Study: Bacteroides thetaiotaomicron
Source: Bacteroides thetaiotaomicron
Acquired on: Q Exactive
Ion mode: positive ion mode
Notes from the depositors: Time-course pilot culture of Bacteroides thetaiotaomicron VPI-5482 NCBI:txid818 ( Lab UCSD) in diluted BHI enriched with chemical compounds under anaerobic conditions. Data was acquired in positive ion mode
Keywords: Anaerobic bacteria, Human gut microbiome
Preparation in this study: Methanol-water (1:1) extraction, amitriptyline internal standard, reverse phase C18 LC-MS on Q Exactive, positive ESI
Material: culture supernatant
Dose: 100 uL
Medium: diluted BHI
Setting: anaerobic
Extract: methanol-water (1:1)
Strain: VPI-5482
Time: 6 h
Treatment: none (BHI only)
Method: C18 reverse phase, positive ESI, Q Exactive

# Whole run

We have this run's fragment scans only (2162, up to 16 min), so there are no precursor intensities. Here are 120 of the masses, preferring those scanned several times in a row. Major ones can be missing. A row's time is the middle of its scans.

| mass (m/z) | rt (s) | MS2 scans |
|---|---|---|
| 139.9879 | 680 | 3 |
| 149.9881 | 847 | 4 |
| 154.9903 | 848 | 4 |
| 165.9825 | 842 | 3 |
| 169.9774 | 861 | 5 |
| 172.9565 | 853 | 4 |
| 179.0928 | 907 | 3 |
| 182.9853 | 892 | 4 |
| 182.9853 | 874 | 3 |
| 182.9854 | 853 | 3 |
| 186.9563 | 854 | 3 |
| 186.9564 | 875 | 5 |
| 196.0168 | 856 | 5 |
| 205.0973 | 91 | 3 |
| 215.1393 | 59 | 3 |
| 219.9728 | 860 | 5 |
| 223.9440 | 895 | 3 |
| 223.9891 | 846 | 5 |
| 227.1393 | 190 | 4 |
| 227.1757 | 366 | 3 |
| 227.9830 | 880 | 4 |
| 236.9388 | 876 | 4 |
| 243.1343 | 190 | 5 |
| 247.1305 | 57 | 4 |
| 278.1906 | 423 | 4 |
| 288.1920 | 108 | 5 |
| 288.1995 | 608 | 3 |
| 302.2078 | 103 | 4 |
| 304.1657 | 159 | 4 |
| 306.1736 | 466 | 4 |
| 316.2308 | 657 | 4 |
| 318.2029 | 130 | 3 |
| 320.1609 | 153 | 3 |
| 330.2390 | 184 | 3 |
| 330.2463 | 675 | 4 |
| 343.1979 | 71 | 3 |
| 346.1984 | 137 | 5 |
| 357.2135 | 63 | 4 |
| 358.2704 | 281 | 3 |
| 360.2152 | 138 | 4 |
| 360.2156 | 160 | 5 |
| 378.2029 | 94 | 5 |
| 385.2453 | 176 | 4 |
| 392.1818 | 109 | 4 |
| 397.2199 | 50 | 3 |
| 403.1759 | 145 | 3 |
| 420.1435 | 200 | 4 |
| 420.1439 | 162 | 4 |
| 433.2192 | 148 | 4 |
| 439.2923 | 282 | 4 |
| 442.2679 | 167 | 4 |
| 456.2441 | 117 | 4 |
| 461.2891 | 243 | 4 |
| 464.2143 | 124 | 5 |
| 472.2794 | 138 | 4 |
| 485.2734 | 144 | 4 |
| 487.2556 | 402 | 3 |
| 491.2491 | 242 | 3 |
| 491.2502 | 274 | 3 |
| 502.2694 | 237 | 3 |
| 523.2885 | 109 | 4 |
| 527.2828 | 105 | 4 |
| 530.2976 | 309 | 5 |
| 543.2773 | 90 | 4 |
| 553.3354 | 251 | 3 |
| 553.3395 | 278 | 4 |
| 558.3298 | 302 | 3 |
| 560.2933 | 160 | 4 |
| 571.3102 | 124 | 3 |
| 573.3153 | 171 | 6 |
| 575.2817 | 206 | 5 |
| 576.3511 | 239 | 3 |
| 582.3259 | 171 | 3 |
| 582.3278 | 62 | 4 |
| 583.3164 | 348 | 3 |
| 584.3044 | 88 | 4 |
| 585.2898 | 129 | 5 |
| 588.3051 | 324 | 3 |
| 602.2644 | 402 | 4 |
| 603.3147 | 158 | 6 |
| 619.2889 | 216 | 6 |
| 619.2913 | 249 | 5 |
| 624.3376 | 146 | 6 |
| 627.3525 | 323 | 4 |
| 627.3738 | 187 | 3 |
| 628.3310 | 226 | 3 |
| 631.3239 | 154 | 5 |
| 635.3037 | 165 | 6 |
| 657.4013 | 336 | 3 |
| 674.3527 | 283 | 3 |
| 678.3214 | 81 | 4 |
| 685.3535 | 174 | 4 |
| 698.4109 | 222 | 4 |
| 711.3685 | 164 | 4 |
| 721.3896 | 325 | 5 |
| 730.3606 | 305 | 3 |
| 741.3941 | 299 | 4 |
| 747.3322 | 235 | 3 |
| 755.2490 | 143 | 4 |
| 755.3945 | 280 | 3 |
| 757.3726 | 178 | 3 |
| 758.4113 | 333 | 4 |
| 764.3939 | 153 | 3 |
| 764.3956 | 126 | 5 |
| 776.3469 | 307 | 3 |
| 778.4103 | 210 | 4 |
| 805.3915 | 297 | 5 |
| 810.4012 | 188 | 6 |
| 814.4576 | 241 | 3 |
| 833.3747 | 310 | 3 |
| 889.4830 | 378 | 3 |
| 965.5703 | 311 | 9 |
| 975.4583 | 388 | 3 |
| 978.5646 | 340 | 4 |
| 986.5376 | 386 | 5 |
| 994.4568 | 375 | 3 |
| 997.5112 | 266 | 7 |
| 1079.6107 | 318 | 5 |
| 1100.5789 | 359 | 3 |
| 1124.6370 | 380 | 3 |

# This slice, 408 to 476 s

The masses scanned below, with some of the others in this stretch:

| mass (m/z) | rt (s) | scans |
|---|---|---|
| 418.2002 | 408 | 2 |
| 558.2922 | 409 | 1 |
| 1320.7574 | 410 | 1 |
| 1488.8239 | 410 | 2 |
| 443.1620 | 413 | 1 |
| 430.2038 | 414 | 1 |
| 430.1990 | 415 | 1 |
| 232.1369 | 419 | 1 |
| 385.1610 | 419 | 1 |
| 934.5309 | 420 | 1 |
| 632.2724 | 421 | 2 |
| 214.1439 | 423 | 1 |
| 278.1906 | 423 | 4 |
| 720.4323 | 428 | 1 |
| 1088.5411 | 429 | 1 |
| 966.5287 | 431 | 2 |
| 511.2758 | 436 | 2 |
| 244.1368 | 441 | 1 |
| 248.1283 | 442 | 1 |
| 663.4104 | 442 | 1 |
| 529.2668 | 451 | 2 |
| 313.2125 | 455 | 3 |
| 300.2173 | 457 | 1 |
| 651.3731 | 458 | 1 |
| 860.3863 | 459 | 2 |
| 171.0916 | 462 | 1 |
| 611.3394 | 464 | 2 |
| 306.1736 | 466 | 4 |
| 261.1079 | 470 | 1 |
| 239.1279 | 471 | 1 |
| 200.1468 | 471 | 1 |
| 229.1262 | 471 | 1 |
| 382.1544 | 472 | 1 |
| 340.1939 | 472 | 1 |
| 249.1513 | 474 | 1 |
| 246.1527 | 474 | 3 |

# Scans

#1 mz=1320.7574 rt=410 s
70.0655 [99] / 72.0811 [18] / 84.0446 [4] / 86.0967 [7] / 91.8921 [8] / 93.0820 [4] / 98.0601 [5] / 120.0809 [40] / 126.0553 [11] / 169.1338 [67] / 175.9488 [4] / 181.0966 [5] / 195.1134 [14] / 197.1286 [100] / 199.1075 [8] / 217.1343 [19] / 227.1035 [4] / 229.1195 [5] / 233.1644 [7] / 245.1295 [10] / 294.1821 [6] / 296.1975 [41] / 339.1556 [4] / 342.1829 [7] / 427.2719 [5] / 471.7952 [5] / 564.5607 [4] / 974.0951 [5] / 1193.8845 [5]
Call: Fragments with one fitting formula: 169.1338 C9H17N2O+, 126.0553 C6H8NO2+, 120.0809 C8H10N+, 86.0967 C5H12N+, 72.0811 C4H10N+, 70.0655 C4H8N+. Possible markers: 120.0809 (phenylalanine immonium), 70.0655 (proline immonium).

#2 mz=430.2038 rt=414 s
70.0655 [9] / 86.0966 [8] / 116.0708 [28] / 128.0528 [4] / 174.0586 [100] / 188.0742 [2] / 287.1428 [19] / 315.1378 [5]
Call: Fragments with one fitting formula: 116.0708 C5H10NO2+, 86.0966 C5H12N+, 70.0655 C4H8N+. Tentative formulas, best first: C24H32NO4S+, score 0.18.

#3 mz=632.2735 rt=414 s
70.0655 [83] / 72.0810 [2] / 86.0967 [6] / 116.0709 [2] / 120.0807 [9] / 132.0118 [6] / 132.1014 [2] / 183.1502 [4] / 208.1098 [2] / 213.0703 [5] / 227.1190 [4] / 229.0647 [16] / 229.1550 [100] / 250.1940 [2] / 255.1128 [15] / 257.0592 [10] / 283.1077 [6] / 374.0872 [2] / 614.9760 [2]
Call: Fragments with one fitting formula: 120.0807 C8H10N+, 86.0967 C5H12N+, 70.0655 C4H8N+. Possible markers: 70.0655 (proline immonium).

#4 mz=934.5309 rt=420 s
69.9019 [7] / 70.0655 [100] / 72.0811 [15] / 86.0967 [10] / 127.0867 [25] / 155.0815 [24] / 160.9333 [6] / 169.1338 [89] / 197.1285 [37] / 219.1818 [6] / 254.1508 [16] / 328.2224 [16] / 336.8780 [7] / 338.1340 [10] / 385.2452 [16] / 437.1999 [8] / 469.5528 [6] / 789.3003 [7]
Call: Fragments with one fitting formula: 169.1338 C9H17N2O+, 155.0815 C7H11N2O2+, 127.0867 C6H11N2O+, 86.0967 C5H12N+, 72.0811 C4H10N+, 70.0655 C4H8N+. Possible markers: 70.0655 (proline immonium).

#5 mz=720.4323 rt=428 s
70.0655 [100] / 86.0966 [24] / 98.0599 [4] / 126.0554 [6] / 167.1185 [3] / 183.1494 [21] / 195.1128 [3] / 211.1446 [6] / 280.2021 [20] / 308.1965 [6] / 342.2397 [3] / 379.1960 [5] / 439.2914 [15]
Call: C35H58N7O9+; most likely C35H57N7O9 as [M+H]+. No structure assigned. A better scan would help confirm this. (p = 0.85).
Peak formulas, by exact mass:
- 379.1960 = C17H31O9+
- 308.1965 = C16H26N3O3+
- 280.2021 = C15H26N3O2+
- 211.1446 = C11H19N2O2+
- 183.1494 = C10H19N2O+
- 126.0554 = C6H8NO2+
- 98.0599 = C5H8NO+
- 86.0966 = C5H12N+
- 70.0655 = C4H8N+

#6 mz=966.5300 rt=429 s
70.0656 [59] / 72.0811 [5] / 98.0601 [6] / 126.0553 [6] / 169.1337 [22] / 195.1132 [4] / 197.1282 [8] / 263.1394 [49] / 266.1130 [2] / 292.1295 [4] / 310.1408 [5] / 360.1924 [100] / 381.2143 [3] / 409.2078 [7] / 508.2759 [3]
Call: Tentative composition C48H72N9O12+. (p = 0.75).
Peak formulas, by exact mass:
- 292.1295 = C14H18N3O4+
- 263.1394 = C14H19N2O3+
- 197.1282 = C10H17N2O2+
- 195.1132 = C10H15N2O2+
- 169.1337 = C9H17N2O+
- 126.0553 = C6H8NO2+
- 98.0601 = C5H8NO+
- 72.0811 = C4H10N+
- 70.0656 = C4H8N+

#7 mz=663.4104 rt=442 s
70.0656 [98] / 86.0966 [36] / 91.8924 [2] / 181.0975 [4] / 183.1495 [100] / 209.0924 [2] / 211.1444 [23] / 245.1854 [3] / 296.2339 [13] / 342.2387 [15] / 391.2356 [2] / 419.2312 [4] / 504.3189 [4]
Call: Fragments with one fitting formula: 86.0966 C5H12N+, 70.0656 C4H8N+. Possible markers: 86.0966 (leucine or isoleucine immonium), 70.0656 (proline immonium).

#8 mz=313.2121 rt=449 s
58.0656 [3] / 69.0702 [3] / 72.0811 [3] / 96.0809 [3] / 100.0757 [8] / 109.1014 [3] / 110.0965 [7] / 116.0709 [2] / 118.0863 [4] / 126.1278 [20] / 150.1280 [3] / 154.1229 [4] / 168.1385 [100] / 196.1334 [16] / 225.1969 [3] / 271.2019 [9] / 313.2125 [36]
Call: Tentative composition C16H29N2O4+. (p = 0.66).
Peak formulas, by exact mass:
- 313.2125 = C16H29N2O4+ precursor
- 271.2019 = C14H27N2O3+ (loss of C2H2O)
- 196.1334 = C11H18NO2+ (loss of C5H11NO2)
- 168.1385 = C10H18NO+ (loss of C6H11NO3)
- 154.1229 = C9H16NO+ (loss of C7H13NO3)
- 126.1278 = C8H16N+ (loss of C8H13NO4)
- 110.0965 = C7H12N+
- 100.0757 = C5H10NO+

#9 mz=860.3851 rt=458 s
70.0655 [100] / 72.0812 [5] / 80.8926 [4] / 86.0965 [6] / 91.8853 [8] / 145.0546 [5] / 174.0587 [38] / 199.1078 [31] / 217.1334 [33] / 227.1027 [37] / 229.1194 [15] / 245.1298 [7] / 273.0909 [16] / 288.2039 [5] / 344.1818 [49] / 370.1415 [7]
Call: Fragments with one fitting formula: 86.0965 C5H12N+, 70.0655 C4H8N+. Possible markers: 70.0655 (proline immonium).

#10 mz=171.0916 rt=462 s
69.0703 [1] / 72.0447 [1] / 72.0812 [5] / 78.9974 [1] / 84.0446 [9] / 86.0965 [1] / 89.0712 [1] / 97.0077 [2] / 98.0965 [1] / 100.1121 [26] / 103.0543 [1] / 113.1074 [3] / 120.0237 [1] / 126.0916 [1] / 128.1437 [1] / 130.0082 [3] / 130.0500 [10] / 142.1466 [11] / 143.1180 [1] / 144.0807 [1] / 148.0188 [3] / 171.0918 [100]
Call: No confident match or formula.

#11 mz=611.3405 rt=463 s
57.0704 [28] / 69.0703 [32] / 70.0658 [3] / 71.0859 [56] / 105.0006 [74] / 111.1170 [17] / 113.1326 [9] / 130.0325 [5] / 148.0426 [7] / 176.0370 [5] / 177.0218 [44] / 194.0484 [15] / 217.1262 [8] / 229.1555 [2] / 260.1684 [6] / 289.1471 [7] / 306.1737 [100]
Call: C28H55N2O8S2+; most likely C14H27NO4S as [2M+H]+. No structure assigned. (p = 0.86). Class: Carboxylic acids and derivatives. Another ion of the same compound would help confirm this.
Peak formulas, by exact mass:
- 306.1737 = C14H28NO4S+
- 289.1471 = C14H25O4S+
- 260.1684 = C13H26NO2S+
- 217.1262 = C11H21O2S+
- 194.0484 = C6H12NO4S+
- 177.0218 = C6H9O4S+
- 148.0426 = C5H10NO2S+
- 130.0325 = C5H8NOS+
- 113.1326 = C8H17+
- 111.1170 = C8H15+
- 105.0006 = C3H5O2S+
- 71.0859 = C5H11+
- 69.0703 = C5H9+
- 57.0704 = C4H9+

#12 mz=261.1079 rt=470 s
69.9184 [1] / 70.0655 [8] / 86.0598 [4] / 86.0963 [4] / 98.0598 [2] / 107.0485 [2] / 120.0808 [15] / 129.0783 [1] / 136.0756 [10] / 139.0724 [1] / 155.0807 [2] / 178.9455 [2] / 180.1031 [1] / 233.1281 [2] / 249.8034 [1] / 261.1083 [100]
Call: Tentative formulas, best first: C10H17N2O6+, score 0.70. The first would be C10H16N2O6 as [M+H]+. Assuming C10H17N2O6+: fragments: 155.0807 C7H11N2O2+, 139.0724 C3H11N2O4+, 136.0756 C8H10NO+, 120.0808 C8H10N+, 107.0485 C7H7O+, 98.0598 C5H8NO+, 86.0963 C5H12N+, 86.0598 C4H8NO+, 70.0655 C4H8N+.

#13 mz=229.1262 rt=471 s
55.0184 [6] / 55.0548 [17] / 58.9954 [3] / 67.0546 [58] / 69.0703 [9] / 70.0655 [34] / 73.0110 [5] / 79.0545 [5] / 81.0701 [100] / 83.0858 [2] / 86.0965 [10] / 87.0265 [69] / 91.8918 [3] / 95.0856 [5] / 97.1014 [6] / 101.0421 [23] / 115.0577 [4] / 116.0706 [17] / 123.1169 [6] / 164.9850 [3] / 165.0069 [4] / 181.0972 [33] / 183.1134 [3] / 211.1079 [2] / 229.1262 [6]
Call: Fragments with one fitting formula: 123.1169 C9H15+, 116.0706 C5H10NO2+, 97.1014 C7H13+, 95.0856 C7H11+, 81.0701 C6H9+, 79.0545 C6H7+, 70.0655 C4H8N+, 69.0703 C5H9+, 67.0546 C5H7+, 55.0548 C4H7+, 55.0184 C3H3O+. Possible markers: 70.0655 (proline immonium).

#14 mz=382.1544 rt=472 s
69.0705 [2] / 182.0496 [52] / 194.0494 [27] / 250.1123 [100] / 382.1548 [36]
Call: Likely CSc1nc(NCC=C(C)C)c2ncn(C3OC(CO)C(O)C3O)c2n1 (C16H23N5O4S, [M+H]+). (p = 0.77). Class: Purine nucleosides.
Peak formulas, by exact mass:
- 382.1548 = C16H24N5O4S+ precursor
- 250.1123 = C11H16N5S+ from *n1cnc2c(NCC=C(C)C)nc(SC)nc21
- 194.0494 = C7H8N5S+ (loss of C9H16O4)
- 182.0496 = C6H8N5S+
Ranked candidates for C16H23N5O4S [M+H]+:
- CSc1nc(NCC=C(C)C)c2ncn(C3OC(CO)C(O)C3O)c2n1: 0.77
- none of these: 0.23

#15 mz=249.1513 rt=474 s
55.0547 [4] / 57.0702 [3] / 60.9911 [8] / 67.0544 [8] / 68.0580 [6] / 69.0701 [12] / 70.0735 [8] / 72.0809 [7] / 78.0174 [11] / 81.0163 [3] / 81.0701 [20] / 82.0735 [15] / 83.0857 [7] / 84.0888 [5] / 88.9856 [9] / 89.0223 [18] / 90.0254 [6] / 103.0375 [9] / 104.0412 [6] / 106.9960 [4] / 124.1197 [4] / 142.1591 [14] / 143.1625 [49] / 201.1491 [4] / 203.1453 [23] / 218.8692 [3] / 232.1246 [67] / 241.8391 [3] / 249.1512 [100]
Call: Mass differences fit NH3 to 232.1246, CH2O2 to 203.1453. Fragments with one fitting formula: 83.0857 C6H11+, 69.0701 C5H9+, 55.0547 C4H7+.

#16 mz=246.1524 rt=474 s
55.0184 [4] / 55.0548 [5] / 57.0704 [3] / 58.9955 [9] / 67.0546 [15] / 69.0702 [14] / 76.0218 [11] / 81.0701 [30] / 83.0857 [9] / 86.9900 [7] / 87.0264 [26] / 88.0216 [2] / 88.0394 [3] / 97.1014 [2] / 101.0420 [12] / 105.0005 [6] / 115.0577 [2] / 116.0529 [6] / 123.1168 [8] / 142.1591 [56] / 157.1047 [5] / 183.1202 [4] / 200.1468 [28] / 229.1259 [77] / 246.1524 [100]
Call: Likely 2-octyl-1,3-thiazolidine-4-carboxylic acid, CCCCCCCCC1NC(C(=O)O)CS1 (C12H23NO2S, [M+H]+). (p = 0.70). Class: Carboxylic acids and derivatives.
Peak formulas, by exact mass:
- 246.1524 = C12H24NO2S+ precursor
- 229.1259 = C12H21O2S+ (loss of NH3)
- 200.1468 = C11H22NS+ (loss of CH2O2)
- 183.1202 = C11H19S+ (loss of CH5NO2)
- 157.1047 = C9H17S+ (loss of C3H7NO2)
- 142.1591 = C9H20N+ (loss of C3H4O2S)
- 123.1168 = C9H15+ (loss of C3H9NO2S)
- 116.0529 = C5H10NS+ (loss of C7H14O2)
- 105.0005 = C3H5O2S+ (loss of C9H19N)
- 101.0420 = C5H9S+ (loss of C7H15NO2)
- 87.0264 = C4H7S+ (loss of C8H17NO2)
- 86.9900 = C3H3OS+ (loss of C9H21NO)
- 83.0857 = C6H11+ (loss of C6H13NO2S)
- 81.0701 = C6H9+ (loss of C6H15NO2S)
- 76.0218 = C2H6NS+ (loss of C10H18O2)
- 69.0702 = C5H9+ (loss of C7H15NO2S)
- 67.0546 = C5H7+ (loss of C7H17NO2S)
- 58.9955 = C2H3S+ (loss of C10H21NO2)
- 57.0704 = C4H9+ from *CCCC
- 55.0548 = C4H7+ (loss of C8H17NO2S)
- 55.0184 = C3H3O+ (loss of C9H21NOS)
Ranked candidates for C12H23NO2S [M+H]+:
- 2-octyl-1,3-thiazolidine-4-carboxylic acid, CCCCCCCCC1NC(C(=O)O)CS1: 0.70
- none of these: 0.30

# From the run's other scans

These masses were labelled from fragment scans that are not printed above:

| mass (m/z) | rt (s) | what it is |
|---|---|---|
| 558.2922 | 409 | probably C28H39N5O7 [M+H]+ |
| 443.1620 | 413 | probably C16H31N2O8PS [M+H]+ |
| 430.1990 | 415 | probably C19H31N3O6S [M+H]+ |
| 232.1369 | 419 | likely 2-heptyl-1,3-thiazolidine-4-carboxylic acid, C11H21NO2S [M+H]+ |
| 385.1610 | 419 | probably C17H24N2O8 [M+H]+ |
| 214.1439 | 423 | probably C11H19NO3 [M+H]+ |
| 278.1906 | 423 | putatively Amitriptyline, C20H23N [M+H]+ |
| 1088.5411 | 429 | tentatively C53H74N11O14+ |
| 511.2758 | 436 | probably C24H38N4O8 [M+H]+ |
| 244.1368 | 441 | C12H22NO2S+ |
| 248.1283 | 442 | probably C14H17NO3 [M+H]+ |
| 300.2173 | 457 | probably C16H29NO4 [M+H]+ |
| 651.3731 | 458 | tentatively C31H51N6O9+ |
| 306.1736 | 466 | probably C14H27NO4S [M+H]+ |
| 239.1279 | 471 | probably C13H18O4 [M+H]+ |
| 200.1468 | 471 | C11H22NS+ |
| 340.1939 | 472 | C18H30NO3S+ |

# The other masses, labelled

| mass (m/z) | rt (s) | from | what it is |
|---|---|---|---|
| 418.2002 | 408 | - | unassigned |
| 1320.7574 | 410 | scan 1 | unassigned |
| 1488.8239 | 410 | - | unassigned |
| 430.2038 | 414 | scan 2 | unassigned |
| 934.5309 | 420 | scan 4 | unassigned |
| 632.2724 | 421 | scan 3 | unassigned |
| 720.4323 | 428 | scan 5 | probably C35H57N7O9 [M+H]+ |
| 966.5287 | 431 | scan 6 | tentatively C48H72N9O12+ |
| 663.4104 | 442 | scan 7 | unassigned |
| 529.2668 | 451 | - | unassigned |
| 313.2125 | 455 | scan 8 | tentatively C16H29N2O4+ |
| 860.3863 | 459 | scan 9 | unassigned |
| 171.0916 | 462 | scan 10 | unassigned |
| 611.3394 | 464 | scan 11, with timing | probably [2M+H]+ of the molecule that gives 306.1736 (C14H27NO4S) |
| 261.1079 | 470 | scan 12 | unassigned |
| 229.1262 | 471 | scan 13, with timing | probably [M+H-NH3]+ of the molecule that gives 246.1527 (likely 2-octyl-1,3-thiazolidine-4-carboxylic acid) |
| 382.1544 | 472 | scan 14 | likely CSc1nc(NCC=C(C)C)c2ncn(C3OC(CO)C(O)C3O)c2n1, C16H23N5O4S [M+H]+ |
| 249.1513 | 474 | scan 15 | unassigned |
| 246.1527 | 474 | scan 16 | likely 2-octyl-1,3-thiazolidine-4-carboxylic acid, C12H23NO2S [M+H]+ |

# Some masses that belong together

- At 466 s, 2 masses probably come from one molecule, C14H27NO4S: 306.1736 [M+H]+ and 611.3394 [2M+H]+.
- At 474 s, 2 masses probably come from one molecule, likely 2-octyl-1,3-thiazolidine-4-carboxylic acid (C12H23NO2S): 246.1527 [M+H]+ and 229.1262 [M+H-NH3]+.